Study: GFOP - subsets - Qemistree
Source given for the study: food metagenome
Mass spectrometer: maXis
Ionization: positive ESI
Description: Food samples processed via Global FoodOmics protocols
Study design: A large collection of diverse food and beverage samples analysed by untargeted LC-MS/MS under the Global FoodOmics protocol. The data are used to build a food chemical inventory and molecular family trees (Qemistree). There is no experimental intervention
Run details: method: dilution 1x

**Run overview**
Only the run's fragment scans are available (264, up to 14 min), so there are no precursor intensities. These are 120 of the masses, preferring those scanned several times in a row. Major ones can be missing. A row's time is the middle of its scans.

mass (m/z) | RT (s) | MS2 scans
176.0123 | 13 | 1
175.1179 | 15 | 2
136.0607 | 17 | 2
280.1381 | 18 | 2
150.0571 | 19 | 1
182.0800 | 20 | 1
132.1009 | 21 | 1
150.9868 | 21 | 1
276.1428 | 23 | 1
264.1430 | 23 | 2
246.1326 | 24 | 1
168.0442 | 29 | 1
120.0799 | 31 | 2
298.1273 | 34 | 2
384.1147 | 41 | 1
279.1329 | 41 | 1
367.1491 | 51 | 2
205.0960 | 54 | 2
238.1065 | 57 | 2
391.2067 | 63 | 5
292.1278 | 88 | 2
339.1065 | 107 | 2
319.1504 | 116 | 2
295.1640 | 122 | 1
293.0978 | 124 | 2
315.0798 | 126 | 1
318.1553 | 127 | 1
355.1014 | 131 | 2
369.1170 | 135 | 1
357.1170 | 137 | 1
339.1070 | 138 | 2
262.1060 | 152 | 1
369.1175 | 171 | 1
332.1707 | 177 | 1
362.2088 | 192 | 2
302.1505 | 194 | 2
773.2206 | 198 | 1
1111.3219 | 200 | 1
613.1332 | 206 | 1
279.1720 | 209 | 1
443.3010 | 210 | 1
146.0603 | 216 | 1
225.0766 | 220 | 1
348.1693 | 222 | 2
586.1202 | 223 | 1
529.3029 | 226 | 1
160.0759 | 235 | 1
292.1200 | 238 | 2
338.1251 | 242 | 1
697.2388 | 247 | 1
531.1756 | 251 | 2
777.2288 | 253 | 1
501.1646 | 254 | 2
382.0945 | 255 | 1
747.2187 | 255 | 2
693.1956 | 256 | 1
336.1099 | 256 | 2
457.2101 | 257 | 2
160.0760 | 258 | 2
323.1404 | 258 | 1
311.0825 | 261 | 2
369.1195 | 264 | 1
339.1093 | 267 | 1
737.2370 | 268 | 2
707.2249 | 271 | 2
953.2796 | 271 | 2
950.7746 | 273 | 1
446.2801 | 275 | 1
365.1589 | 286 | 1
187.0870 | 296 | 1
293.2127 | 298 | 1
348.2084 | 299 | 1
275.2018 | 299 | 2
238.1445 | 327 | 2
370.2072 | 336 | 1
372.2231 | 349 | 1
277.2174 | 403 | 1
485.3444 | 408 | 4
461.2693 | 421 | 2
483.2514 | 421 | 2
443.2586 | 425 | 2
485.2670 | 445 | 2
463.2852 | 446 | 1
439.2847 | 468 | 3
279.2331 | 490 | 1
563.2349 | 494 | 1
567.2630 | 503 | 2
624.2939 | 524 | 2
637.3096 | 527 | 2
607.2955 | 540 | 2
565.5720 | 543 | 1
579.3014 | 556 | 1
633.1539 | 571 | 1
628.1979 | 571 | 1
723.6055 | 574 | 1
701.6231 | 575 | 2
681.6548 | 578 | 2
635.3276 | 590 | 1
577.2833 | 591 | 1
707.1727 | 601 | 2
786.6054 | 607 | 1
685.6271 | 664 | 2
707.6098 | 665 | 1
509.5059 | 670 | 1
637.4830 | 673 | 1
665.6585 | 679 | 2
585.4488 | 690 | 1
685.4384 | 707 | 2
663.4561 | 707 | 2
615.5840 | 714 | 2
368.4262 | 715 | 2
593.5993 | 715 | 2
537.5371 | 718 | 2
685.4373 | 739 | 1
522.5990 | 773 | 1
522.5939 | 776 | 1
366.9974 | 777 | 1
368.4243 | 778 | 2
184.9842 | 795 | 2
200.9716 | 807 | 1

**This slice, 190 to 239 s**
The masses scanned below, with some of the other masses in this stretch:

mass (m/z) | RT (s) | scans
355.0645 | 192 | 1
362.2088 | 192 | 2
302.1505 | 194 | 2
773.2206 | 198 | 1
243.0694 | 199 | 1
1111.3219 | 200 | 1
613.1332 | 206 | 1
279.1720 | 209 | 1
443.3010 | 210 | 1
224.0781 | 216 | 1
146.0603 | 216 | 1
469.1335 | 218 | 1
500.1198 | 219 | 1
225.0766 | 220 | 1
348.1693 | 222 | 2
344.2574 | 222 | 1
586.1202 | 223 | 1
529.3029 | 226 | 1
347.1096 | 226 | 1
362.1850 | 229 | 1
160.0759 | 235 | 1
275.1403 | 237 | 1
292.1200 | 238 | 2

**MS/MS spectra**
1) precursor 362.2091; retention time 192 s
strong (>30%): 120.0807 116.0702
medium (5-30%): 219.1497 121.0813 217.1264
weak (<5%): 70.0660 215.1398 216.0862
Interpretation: [M+H]+ of C19H27N3O4; a weak lead is Phe-Val-Pro, CC(C)C(NC(=O)C(N)Cc1ccccc1)C(=O)N1CCCC1C(=O)O or something close to it. (p = 0.51).
Possible structures for C19H27N3O4 [M+H]+ (probability): Phe-Val-Pro, CC(C)C(NC(=O)C(N)Cc1ccccc1)C(=O)N1CCCC1C(=O)O, p=9%; Val-Phe-Pro, CC(C)C(N)C(=O)NC(Cc1ccccc1)C(=O)N1CCCC1C(=O)O, p=7%; none of these, p=84%
Peak formulas, by exact mass: 116.0702 C5H10NO2+; 120.0807 C8H10N+; 219.1497 C13H19N2O+

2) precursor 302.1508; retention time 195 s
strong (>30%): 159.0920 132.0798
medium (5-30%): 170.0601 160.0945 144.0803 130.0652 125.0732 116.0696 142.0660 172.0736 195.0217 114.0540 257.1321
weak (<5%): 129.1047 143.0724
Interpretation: [M+H]+ of C16H19N3O3; probably trp-pro, NC(Cc1c[nH]c2ccccc12)C(=O)N1CCCC1C(=O)O or a near isomer. (p = 0.84). Likely class: Carboxylic acids and derivatives.
Peak formulas, by exact mass: 114.0540 C5H8NO2+; 116.0696 C5H10NO2+; 130.0652 C9H8N+; 132.0798 C9H10N+; 142.0660 C10H8N+; 144.0803 C10H10N+; 159.0920 C10H11N2+; 170.0601 C11H8NO+; 172.0736 C6H10N3O3+

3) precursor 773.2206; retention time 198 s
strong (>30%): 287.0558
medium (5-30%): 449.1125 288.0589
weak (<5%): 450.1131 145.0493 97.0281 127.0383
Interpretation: Ion formula C33H41O21+; adduct and structure open. (p = 1.00). Likely class: Flavonoids.
Peak formulas, by exact mass: 145.0493 C6H9O4+; 287.0558 C15H11O6+

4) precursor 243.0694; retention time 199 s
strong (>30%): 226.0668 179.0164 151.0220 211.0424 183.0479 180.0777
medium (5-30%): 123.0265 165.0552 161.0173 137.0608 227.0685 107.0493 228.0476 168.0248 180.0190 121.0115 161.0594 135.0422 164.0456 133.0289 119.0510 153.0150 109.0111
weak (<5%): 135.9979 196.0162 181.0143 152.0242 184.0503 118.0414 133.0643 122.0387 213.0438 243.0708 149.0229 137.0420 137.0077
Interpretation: C11H15O4S+; most likely C11H14O4S as [M+H]+. No structure assigned. (p = 0.99).
Possible structures for C11H14O4S [M+H]+ (probability): COc1cc(C=CS(C)=O)cc(OC)c1O (in silico), p=19%; none of these, p=81%
Peak formulas, by exact mass: 107.0493 C7H7O+; 109.0111 C6H5S+; 121.0115 C7H5S+; 123.0265 C7H7S+; 133.0289 C8H5O2+; 137.0608 C8H9O2+; 151.0220 C8H7OS+; 161.0594 C10H9O2+; 165.0552 C9H9O3+; 179.0164 C9H7O2S+; 183.0479 C9H11O2S+; 211.0424 C10H11O3S+; 243.0708 precursor

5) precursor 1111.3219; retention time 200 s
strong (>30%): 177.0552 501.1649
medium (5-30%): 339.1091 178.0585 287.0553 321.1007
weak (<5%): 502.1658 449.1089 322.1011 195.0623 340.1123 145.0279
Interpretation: COc1cc(C=CC(=O)OC2C(OC3C(Oc4c(-c5ccc(O)cc5)oc5cc(OC6OC(CO)C(OC7OC(CO)C(O)C(O)C7O)C(O)C6O)cc(O)c5c4=O)OC(CO)C(O)C3O)OC(CO)C(O)C2O)ccc1O or a close isomer (C49H58O29, [M+H]+). (p = 0.92).
Peak formulas, by exact mass: 177.0552 C10H9O3+; 287.0553 C15H11O6+; 339.1091 C16H19O8+

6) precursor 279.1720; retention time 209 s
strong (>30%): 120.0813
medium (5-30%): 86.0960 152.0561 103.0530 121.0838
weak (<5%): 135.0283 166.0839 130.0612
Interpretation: [M+H]+ of C15H22N2O3; a weak lead is H-Phe-Leu-OH, CC(C)CC(NC(=O)C(N)Cc1ccccc1)C(=O)O or something close to it. (p = 0.54). Likely class: Carboxylic acids and derivatives.
Peak formulas, by exact mass: 86.0960 C5H12N+; 103.0530 C8H7+; 120.0813 C8H10N+

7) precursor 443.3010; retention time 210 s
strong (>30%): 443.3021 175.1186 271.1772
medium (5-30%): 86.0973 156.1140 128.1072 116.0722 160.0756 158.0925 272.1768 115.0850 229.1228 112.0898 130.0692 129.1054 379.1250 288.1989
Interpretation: C20H39N6O5+; most likely C20H38N6O5 as [M+H]+. No structure assigned. (p = 0.98). Likely class: Polypeptides.
Possible structures for C20H38N6O5 [M+H]+ (probability): Leupeptin acid, CC(=O)NC(CC(C)C)C(=O)NC(CC(C)C)C(=O)NC(CCCN=C(N)N)C(=O)O, p=19%; CCC(C)C(NC(C)=O)C(=O)NC(CC(C)C)C(=O)NC(CCCN=C(N)N)C(=O)O (in silico), p=7%; none of these, p=74%
Peak formulas, by exact mass: 86.0973 C5H12N+; 116.0722 C5H10NO2+; 128.1072 C7H14NO+; 156.1140 C7H14N3O+; 158.0925 C6H12N3O2+; 160.0756 C10H10NO+; 175.1186 C6H15N4O2+; 229.1228 C15H17O2+; 271.1772 C12H23N4O3+; 443.3021 precursor

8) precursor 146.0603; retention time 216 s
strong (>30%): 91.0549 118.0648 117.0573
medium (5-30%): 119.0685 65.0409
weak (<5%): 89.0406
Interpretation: Ion formula C9H8NO+; adduct and structure open. (p = 0.91). Likely class: Indoles and derivatives.
Peak formulas, by exact mass: 91.0549 C7H7+; 118.0648 C8H8N+

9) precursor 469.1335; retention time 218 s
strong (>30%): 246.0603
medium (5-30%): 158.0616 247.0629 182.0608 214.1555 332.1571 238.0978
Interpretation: Ion formula probably C21H25O12+. A better scan would help confirm this. (p = 0.89)

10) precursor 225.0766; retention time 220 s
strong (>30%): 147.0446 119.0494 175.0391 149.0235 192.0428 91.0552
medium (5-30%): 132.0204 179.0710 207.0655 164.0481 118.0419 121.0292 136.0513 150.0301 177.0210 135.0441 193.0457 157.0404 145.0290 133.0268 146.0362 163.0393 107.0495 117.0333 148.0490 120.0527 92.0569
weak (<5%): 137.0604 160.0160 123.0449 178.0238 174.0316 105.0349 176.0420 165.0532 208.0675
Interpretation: [M+H]+ of C11H12O5; best candidate, uncertain: Sinapic acid, COc1cc(C=CC(=O)O)cc(OC)c1O. (p = 0.56). Likely class: Cinnamic acids and derivatives.
Possible structures for C11H12O5 [M+H]+ (probability): Sinapic acid, COc1cc(C=CC(=O)O)cc(OC)c1O, p=56%; 3-(3-hydroxy-4,5-dimethoxyphenyl)prop-2-enoic acid, COc1cc(C=CC(=O)O)cc(O)c1OC, p=8%; none of these, p=36%
Peak formulas, by exact mass: 91.0552 C7H7+; 105.0349 C7H5O+; 107.0495 C7H7O+; 117.0333 C8H5O+; 119.0494 C8H7O+; 121.0292 C7H5O2+; 123.0449 C7H7O2+; 133.0268 C8H5O2+; 135.0441 C8H7O2+; 137.0604 C8H9O2+; 145.0290 C9H5O2+; 147.0446 C9H7O2+; 149.0235 C8H5O3+; 163.0393 C9H7O3+; 175.0391 C10H7O3+; 179.0710 C10H11O3+; 207.0655 C11H11O4+

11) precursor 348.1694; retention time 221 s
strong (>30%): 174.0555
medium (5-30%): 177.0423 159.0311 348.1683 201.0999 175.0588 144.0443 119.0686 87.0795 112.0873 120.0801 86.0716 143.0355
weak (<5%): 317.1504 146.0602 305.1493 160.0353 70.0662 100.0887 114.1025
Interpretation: C16H22N5O4+; most likely C16H21N5O4 as [M+H]+. No structure assigned. (p = 0.98). Likely class: Carboxylic acids and derivatives.
Peak formulas, by exact mass: 86.0716 C3H8N3+; 87.0795 C5H11O+; 112.0873 C5H10N3+; 120.0801 C8H10N+; 144.0443 C9H6NO+; 174.0555 C10H8NO2+; 348.1683 precursor

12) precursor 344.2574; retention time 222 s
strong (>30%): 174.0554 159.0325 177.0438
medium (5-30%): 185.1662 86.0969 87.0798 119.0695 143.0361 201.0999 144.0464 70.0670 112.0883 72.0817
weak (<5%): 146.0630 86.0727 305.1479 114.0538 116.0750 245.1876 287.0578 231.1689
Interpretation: Ion formula probably C17H34N3O4+. A better scan would help confirm this. (p = 0.67).
Peak formulas, by exact mass: 70.0670 C4H8N+; 72.0817 C4H10N+; 86.0969 C5H12N+; 87.0798 C5H11O+; 119.0695 C5H11O3+; 144.0464 C9H6NO+; 174.0554 C10H8NO2+; 185.1662 C10H21N2O+

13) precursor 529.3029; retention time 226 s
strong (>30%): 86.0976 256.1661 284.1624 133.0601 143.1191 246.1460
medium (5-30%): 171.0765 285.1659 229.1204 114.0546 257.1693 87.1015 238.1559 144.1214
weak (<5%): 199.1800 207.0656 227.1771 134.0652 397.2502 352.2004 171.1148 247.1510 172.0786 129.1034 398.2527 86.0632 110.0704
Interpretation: C23H41N6O8+; most likely C23H40N6O8 as [M+H]+. No structure assigned. (p = 0.95).
Peak formulas, by exact mass: 86.0976 C5H12N+; 114.0546 C5H8NO2+; 133.0601 C4H9N2O3+; 143.1191 C7H15N2O+; 171.0765 C7H11N2O3+; 199.1800 C11H23N2O+; 238.1559 C12H20N3O2+; 246.1460 C10H20N3O4+; 256.1661 C12H22N3O3+

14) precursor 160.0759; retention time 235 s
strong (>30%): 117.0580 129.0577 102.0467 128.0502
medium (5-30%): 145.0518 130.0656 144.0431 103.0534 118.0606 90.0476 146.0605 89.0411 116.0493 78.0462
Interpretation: Ion formula C10H10NO+; adduct and structure open. (p = 1.00).
Peak formulas, by exact mass: 103.0534 C8H7+; 116.0493 C8H6N+; 128.0502 C9H6N+; 130.0656 C9H8N+; 144.0431 C9H6NO+; 146.0605 C9H8NO+

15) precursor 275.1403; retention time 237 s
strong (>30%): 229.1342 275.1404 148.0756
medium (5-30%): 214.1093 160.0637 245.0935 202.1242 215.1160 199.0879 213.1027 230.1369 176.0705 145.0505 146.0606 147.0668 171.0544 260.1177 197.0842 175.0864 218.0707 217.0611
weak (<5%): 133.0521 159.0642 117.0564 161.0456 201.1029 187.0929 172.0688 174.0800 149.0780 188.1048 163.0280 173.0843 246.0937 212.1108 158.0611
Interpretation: C15H19N2O3+; most likely C15H18N2O3 as [M+H]+. No structure assigned. (p = 0.88).
Peak formulas, by exact mass: 146.0606 C9H8NO+; 148.0756 C9H10NO+; 171.0544 C10H7N2O+; 175.0864 C10H11N2O+; 176.0705 C10H10NO2+; 199.0879 C12H11N2O+; 202.1242 C13H16NO+; 213.1027 C13H13N2O+; 215.1160 C13H15N2O+; 217.0611 C11H9N2O3+; 229.1342 C14H17N2O+; 245.0935 C13H13N2O3+; 275.1404 precursor

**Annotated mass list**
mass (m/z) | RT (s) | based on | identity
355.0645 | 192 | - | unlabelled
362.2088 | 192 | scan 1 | tentatively Phe-Val-Pro or an isomer, C19H27N3O4 [M+H]+
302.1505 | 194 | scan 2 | likely trp-pro or an isomer, C16H19N3O3 [M+H]+
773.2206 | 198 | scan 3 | C33H41O21+
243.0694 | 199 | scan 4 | probably C11H14O4S [M+H]+
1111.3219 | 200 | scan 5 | COc1cc(C=CC(=O)OC2C(OC3C(Oc4c(-c5ccc(O)cc5)oc5cc(OC6OC(CO)C(OC7OC(CO)C(O)C(O)C7O)C(O)C6O)cc(O)c5c4=O)OC(CO)C(O)C3O)OC(CO)C(O)C2O)ccc1O or an isomer, C49H58O29 [M+H]+
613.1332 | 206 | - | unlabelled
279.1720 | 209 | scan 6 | tentatively H-Phe-Leu-OH or an isomer, C15H22N2O3 [M+H]+
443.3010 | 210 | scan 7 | probably C20H38N6O5 [M+H]+
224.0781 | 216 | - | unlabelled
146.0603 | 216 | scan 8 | C9H8NO+
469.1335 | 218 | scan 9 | tentatively C21H25O12+
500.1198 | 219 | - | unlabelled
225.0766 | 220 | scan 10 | tentatively Sinapic acid, C11H12O5 [M+H]+
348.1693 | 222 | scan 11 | probably C16H21N5O4 [M+H]+
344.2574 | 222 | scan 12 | tentatively C17H34N3O4+
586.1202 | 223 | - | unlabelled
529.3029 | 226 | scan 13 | probably C23H40N6O8 [M+H]+
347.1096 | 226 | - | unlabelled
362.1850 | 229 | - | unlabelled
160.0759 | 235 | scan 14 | C10H10NO+
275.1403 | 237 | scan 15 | probably C15H18N2O3 [M+H]+
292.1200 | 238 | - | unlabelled